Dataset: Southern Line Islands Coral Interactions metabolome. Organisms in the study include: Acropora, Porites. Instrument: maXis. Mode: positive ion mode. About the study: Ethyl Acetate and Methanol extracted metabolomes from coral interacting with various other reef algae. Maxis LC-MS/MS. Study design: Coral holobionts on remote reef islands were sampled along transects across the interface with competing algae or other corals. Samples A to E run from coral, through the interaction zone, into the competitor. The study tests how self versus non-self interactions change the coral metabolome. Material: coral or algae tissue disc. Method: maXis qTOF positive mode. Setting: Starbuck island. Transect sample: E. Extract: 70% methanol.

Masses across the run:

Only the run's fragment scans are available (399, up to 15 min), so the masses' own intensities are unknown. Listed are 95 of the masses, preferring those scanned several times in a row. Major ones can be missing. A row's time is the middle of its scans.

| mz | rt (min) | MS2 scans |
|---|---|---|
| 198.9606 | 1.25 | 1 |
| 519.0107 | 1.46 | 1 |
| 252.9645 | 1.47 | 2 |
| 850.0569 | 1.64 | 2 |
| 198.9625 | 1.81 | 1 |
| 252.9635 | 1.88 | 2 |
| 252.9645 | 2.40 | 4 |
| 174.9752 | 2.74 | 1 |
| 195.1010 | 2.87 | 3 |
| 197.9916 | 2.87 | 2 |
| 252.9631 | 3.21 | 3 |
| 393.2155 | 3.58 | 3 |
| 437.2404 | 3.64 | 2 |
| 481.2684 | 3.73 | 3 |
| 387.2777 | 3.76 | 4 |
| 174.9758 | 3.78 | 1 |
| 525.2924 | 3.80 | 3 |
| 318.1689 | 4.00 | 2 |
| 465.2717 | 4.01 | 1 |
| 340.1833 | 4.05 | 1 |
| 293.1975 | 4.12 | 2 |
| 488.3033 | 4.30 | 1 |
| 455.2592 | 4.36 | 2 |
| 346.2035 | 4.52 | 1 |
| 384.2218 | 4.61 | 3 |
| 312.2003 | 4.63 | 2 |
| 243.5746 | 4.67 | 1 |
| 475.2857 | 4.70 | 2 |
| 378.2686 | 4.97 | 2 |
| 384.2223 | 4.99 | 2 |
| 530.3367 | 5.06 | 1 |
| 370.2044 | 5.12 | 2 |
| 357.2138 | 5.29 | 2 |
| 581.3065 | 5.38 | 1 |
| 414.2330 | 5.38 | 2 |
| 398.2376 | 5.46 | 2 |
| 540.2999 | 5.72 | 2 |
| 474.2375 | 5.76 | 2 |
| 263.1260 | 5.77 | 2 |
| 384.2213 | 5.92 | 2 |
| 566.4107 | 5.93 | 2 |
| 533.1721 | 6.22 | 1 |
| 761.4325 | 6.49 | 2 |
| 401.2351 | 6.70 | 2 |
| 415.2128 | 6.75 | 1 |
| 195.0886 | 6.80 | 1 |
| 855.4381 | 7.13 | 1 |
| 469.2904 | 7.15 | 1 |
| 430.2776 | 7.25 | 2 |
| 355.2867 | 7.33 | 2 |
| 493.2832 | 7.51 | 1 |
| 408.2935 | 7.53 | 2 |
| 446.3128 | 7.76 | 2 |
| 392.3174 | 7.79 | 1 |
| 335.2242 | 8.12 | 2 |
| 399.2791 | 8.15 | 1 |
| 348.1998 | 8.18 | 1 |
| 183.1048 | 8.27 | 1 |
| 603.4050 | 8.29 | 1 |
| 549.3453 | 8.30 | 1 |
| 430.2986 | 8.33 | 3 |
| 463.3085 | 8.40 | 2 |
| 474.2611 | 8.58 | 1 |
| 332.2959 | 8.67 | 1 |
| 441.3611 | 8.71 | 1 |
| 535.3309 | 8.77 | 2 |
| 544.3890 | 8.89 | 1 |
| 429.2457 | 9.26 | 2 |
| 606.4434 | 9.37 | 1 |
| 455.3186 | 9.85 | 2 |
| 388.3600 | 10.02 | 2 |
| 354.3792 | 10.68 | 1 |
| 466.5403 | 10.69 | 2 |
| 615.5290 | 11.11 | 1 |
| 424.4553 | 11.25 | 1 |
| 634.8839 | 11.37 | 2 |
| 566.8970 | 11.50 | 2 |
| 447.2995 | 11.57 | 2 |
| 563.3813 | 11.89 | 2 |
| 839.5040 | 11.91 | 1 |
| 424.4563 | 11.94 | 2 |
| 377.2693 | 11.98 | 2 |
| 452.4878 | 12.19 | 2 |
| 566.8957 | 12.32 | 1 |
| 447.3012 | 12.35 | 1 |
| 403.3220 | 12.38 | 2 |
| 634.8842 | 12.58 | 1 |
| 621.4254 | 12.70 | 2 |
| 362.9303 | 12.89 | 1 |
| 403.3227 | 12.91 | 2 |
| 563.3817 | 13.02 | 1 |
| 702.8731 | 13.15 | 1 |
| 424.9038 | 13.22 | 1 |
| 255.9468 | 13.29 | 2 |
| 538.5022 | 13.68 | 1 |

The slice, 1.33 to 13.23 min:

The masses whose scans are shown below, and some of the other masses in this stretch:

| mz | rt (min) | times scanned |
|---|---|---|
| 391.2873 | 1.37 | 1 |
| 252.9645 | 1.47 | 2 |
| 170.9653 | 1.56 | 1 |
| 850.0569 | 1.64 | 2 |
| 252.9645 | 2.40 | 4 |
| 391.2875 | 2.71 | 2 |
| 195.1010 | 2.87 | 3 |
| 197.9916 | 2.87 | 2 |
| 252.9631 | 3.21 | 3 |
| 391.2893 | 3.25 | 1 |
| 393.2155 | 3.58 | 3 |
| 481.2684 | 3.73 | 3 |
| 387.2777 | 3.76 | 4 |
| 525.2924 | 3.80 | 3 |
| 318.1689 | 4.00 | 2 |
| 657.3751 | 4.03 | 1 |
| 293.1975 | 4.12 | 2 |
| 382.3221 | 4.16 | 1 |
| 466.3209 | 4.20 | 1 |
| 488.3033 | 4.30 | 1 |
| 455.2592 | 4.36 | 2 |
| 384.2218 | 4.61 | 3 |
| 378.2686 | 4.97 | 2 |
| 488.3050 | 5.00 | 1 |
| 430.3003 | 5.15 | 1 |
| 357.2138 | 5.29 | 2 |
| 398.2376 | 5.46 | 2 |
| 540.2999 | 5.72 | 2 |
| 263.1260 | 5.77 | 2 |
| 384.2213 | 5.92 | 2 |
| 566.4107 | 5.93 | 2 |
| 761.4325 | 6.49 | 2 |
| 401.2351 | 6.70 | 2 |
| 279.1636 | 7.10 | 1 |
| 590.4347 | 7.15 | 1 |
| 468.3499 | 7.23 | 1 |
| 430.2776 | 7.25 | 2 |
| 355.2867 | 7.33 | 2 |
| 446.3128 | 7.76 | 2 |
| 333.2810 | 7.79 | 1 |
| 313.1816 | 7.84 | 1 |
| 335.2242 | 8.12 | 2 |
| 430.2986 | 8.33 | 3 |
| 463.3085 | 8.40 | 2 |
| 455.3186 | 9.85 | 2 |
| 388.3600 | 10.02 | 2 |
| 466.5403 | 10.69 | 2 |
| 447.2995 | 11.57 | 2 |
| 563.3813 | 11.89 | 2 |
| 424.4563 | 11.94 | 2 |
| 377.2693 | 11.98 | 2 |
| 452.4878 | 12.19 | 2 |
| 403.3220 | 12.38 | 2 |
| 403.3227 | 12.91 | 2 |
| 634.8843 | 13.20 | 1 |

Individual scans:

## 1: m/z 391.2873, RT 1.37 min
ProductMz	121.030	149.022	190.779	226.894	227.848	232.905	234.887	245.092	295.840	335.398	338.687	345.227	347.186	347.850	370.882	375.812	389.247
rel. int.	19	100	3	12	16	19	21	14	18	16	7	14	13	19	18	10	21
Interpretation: [M+H]+ of C24H38O4; a weak lead is Diisooctyl phthalate, CC(C)CCCCCOC(=O)c1ccccc1C(=O)OCCCCCC(C)C or something close to it. Some main peaks are unassigned, so the spectrum may be mixed.

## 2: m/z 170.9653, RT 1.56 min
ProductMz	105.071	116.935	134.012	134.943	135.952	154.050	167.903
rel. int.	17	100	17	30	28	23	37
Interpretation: Likely inorganic or metal-containing ion. This scan alone may not settle the call.

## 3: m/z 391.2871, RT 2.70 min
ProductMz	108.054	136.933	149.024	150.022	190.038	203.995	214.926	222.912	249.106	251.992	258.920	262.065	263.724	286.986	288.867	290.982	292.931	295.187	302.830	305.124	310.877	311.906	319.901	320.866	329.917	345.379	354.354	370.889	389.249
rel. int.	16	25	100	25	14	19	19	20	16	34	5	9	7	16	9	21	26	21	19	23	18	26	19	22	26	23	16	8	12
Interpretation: The ion is C24H39O4+. This scan alone may not settle the call. Some main peaks are unassigned, so the spectrum may be mixed.

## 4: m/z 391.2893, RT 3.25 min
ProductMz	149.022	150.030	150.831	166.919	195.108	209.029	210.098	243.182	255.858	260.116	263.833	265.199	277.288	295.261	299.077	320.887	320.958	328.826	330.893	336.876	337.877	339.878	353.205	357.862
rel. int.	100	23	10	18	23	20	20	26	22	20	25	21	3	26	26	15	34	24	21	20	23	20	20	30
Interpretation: Best ion formula, uncertain: C24H39O4+. This scan alone may not settle the call. Some main peaks are unassigned, so the spectrum may be mixed.

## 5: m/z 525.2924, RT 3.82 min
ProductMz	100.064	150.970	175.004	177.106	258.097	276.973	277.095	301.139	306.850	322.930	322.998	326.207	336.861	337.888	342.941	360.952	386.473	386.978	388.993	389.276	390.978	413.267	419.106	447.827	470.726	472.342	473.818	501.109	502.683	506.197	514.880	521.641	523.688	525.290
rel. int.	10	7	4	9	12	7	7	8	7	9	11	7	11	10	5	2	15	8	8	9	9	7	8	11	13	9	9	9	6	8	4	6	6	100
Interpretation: Best ion formula, uncertain: C22H46NaO12+. This ion alone may not settle the call.

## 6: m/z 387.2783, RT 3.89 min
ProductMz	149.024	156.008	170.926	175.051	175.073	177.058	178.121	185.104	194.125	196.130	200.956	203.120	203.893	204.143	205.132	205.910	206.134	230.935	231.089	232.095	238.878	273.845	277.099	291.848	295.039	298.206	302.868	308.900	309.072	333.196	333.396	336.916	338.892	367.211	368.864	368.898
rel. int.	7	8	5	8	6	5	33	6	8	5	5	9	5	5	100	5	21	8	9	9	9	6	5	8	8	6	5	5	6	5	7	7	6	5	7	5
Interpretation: Best ion formula, uncertain: C20H36N4NaO2+. This scan alone may not settle the call.
Peaks:
  196.130 C9H19NNaO2+
  194.125 C8H17N3NaO+
  175.073 C9H12NaO2+

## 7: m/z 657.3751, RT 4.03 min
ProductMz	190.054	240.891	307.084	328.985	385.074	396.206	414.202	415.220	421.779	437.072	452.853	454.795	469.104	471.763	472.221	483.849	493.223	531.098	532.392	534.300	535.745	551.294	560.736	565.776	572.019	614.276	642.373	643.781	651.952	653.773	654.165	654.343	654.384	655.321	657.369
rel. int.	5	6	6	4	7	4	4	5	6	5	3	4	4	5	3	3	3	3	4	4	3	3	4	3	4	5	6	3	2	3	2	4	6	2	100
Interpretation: Best ion formula, uncertain: C28H58NaO15+. This ion alone may not settle the call.

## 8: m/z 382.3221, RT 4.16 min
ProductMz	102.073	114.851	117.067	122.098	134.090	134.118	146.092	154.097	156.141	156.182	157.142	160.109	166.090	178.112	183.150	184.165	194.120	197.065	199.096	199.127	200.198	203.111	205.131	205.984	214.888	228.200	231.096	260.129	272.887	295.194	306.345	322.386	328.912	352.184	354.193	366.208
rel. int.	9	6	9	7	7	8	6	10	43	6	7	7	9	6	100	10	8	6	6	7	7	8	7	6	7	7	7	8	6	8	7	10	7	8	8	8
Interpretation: Best ion formula, uncertain: C20H40N5O2+. This ion alone may not settle the call.
Peaks:
  194.120 C11H16NO2+
  183.150 C10H19N2O+
  160.109 C6H14N3O2+
  154.097 C7H12N3O+
  146.092 C5H12N3O2+
  134.118 C6H16NO2+
  117.067 C4H9N2O2+

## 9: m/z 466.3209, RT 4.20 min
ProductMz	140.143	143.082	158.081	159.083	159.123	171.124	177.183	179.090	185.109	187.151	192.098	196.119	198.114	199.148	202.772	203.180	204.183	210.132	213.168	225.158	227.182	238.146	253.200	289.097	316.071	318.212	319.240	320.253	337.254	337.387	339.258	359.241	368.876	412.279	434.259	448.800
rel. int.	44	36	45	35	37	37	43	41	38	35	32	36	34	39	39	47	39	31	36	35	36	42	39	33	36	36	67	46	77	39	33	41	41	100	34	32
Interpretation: [M+H]+ of C26H43NO6; a weak lead is glycocholic acid, CC(CCC(=O)NCC(=O)O)C1CCC2C3C(O)CC4CC(O)CCC4(C)C3CC(O)C12C or something close to it.
Peaks:
  359.241 C19H35O6+
  337.254 C24H33O+
  319.240 C24H31+
  238.146 C13H20NO3+
  227.182 C17H23+
  210.132 C8H20NO5+
  203.180 C15H23+
  199.148 C15H19+
  198.114 C10H16NO3+
  196.119 C7H18NO5+
  179.090 C7H15O5+
  158.081 C7H12NO3+
  140.143 C9H18N+

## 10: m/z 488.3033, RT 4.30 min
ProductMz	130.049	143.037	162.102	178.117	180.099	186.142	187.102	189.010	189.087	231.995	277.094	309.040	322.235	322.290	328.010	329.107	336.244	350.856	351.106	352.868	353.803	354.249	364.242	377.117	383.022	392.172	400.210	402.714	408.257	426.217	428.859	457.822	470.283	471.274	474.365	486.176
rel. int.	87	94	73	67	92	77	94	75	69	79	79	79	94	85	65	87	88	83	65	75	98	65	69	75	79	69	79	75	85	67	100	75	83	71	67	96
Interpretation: Best ion formula, uncertain: C26H43NNaO6+. This ion alone may not settle the call.

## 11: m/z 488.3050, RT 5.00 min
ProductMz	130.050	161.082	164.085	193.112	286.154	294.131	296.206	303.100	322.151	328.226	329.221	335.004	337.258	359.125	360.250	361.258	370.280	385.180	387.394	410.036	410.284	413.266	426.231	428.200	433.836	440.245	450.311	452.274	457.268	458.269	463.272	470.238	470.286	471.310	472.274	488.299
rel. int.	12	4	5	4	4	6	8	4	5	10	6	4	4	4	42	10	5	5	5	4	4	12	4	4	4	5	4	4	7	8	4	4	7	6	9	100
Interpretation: Best ion formula, uncertain: C26H43NNaO6+. This scan alone may not settle the call.
Peaks:
  488.299 C26H43NNaO6+ precursor
  470.286 C26H41NNaO5+ loss of H2O
  413.266 C24H38NaO4+ loss of C2H5NO2
  361.258 C19H37O6+
  337.258 C17H37O6+
  296.206 C13H30NO6+
  161.082 C7H13O4+
  130.050 C5H8NO3+

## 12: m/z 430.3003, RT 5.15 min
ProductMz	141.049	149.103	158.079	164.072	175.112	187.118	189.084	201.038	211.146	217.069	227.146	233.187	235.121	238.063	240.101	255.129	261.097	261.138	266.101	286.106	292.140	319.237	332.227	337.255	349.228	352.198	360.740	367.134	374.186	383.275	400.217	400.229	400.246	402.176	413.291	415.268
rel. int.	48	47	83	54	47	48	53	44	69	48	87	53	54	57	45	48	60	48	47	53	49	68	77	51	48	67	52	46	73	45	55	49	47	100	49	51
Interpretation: Best ion formula, uncertain: C26H40NO4+. This scan alone may not settle the call. Some main peaks are unassigned, so the spectrum may be mixed.

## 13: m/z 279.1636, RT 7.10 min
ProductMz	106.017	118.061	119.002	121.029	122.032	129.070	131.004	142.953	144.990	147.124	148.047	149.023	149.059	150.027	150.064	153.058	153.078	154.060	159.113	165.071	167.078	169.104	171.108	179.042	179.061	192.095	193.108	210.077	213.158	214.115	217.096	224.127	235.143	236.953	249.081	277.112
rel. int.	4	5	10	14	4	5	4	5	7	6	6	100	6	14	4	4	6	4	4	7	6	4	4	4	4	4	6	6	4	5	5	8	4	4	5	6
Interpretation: Best ion formula, uncertain: C16H23O4+. This scan alone may not settle the call.
Peaks:
  165.071 C13H9+
  149.059 C9H9O2+
  149.023 C8H5O3+
  129.070 C10H9+
  121.029 C7H5O2+
Chance of each structure for C16H22O4 [M+H]+:
  Dibutyl phthalate, CCCCOC(=O)c1ccccc1C(=O)OCCCC, p=13%
  Diisobutyl phthalate, CC(C)COC(=O)c1ccccc1C(=O)OCC(C)C, p=3%
  not listed, p=84%

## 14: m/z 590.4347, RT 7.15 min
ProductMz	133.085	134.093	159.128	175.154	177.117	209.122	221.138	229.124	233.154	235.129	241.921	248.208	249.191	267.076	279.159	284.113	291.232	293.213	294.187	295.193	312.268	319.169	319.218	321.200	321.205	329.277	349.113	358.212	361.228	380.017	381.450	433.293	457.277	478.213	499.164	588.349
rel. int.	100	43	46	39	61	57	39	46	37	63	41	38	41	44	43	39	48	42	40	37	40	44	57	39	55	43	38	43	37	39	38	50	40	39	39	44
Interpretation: Best ion formula, uncertain: C31H60NO9+. This scan alone may not settle the call.
Peaks:
  321.205 C19H29O4+
  319.169 C22H23O2+
  312.268 C22H34N+
  294.187 C20H24NO+
  293.213 C18H29O3+
  291.232 C19H31O2+
  284.113 C13H18NO6+
  279.159 C16H23O4+
  233.154 C15H21O2+
  229.124 C15H17O2+

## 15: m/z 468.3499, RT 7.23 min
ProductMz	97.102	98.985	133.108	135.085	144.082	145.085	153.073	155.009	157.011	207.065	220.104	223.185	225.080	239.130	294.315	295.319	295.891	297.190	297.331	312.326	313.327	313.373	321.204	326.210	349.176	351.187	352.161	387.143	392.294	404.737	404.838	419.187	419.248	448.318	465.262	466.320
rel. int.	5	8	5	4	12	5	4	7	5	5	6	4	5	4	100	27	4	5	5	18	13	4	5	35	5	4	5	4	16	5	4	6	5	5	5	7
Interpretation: Best ion formula, uncertain: C23H51NO6P+. This scan alone may not settle the call.
Peaks:
  392.294 C20H43NO4P+ loss of C3H8O2
  326.210 C14H33NO5P+
  312.326 C20H42NO+
  294.315 C20H40N+
  155.009 C3H8O5P+
  144.082 C10H10N+
  98.985 H4O4P+
  97.102 C7H13+

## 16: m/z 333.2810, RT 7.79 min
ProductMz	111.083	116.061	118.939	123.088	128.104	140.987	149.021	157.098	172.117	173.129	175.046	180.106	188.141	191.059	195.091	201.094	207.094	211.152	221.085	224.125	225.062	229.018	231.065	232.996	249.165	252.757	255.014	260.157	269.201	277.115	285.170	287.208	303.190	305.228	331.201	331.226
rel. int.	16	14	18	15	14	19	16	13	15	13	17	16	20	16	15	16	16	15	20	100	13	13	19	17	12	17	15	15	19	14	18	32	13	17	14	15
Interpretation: Best ion formula, uncertain: C20H38NaO2+. This ion alone may not settle the call. Some main peaks are unassigned, so the spectrum may be mixed.

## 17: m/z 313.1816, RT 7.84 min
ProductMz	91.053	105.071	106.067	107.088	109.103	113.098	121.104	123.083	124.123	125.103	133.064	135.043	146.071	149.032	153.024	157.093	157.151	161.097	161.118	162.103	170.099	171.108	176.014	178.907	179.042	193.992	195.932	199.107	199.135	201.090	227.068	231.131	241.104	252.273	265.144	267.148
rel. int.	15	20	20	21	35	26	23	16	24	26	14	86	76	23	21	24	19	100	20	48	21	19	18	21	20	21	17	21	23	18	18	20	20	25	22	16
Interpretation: Best ion formula, uncertain: C20H25O3+. Some main peaks are unassigned, so the spectrum may be mixed.

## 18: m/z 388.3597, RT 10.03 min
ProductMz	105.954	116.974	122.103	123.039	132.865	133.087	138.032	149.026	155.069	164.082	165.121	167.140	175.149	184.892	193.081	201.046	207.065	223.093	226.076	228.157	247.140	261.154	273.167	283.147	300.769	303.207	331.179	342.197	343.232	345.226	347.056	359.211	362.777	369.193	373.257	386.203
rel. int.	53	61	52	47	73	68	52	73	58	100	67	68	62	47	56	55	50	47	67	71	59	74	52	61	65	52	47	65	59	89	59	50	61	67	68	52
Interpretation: Best ion formula, uncertain: C24H47NNaO+. This ion alone may not settle the call. Some main peaks are unassigned, so the spectrum may be mixed.

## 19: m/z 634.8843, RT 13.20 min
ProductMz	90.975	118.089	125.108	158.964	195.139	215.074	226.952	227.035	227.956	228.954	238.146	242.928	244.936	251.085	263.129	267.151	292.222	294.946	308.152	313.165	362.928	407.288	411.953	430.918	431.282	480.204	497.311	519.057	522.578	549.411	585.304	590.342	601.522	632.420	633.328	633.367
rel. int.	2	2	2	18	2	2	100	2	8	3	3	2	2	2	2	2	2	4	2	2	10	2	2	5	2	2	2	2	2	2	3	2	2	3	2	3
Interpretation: Likely inorganic or metal-containing ion.

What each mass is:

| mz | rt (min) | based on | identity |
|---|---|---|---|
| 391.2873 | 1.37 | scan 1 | tentatively Diisooctyl phthalate or an isomer, C24H38O4 [M+H]+ (the spectrum may be mixed), usually a lab contaminant |
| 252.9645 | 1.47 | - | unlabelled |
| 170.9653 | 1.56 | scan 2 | probably an inorganic or metal-containing ion |
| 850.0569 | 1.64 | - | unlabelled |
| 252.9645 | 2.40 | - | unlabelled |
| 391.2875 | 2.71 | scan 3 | probably C24H39O4+ (the spectrum may be mixed) |
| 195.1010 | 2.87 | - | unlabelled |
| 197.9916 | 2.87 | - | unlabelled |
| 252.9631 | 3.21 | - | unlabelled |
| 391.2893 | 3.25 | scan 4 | tentatively C24H39O4+ (the spectrum may be mixed) |
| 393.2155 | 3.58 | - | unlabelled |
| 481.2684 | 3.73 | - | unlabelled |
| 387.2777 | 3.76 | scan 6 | tentatively C20H36N4NaO2+ |
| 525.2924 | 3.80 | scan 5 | tentatively C22H46NaO12+ |
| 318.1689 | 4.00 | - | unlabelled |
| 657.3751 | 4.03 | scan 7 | tentatively C28H58NaO15+ |
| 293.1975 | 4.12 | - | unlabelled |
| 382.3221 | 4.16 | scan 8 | tentatively C20H40N5O2+ |
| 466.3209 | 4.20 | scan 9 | tentatively glycocholic acid or an isomer, C26H43NO6 [M+H]+ |
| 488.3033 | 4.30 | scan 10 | tentatively C26H43NNaO6+ |
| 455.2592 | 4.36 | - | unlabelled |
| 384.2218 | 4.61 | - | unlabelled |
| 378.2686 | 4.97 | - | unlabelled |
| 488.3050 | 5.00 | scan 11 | tentatively C26H43NNaO6+ |
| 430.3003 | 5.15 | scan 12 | tentatively C26H40NO4+ (the spectrum may be mixed) |
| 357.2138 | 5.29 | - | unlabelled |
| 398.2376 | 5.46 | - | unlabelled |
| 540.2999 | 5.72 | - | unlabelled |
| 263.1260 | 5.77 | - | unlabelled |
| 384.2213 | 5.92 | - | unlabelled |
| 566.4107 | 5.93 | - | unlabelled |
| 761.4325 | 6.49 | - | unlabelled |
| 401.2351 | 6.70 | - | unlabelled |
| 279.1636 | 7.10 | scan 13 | tentatively C16H23O4+ |
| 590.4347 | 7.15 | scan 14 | tentatively C31H60NO9+ |
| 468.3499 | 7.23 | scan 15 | tentatively C23H51NO6P+ |
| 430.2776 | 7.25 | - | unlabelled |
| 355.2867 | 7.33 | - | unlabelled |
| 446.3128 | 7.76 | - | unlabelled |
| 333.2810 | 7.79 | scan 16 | tentatively C20H38NaO2+ (the spectrum may be mixed) |
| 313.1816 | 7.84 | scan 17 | tentatively C20H25O3+ (the spectrum may be mixed) |
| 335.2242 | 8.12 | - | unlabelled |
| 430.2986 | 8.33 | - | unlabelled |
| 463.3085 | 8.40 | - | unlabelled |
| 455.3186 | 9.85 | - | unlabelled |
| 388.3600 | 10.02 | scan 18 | tentatively C24H47NNaO+ (the spectrum may be mixed) |
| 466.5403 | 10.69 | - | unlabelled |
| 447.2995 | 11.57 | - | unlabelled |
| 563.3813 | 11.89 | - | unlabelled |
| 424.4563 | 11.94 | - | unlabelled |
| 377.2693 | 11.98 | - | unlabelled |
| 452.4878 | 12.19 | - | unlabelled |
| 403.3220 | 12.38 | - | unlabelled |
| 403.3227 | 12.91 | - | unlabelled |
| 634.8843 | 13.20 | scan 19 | probably an inorganic or metal-containing ion |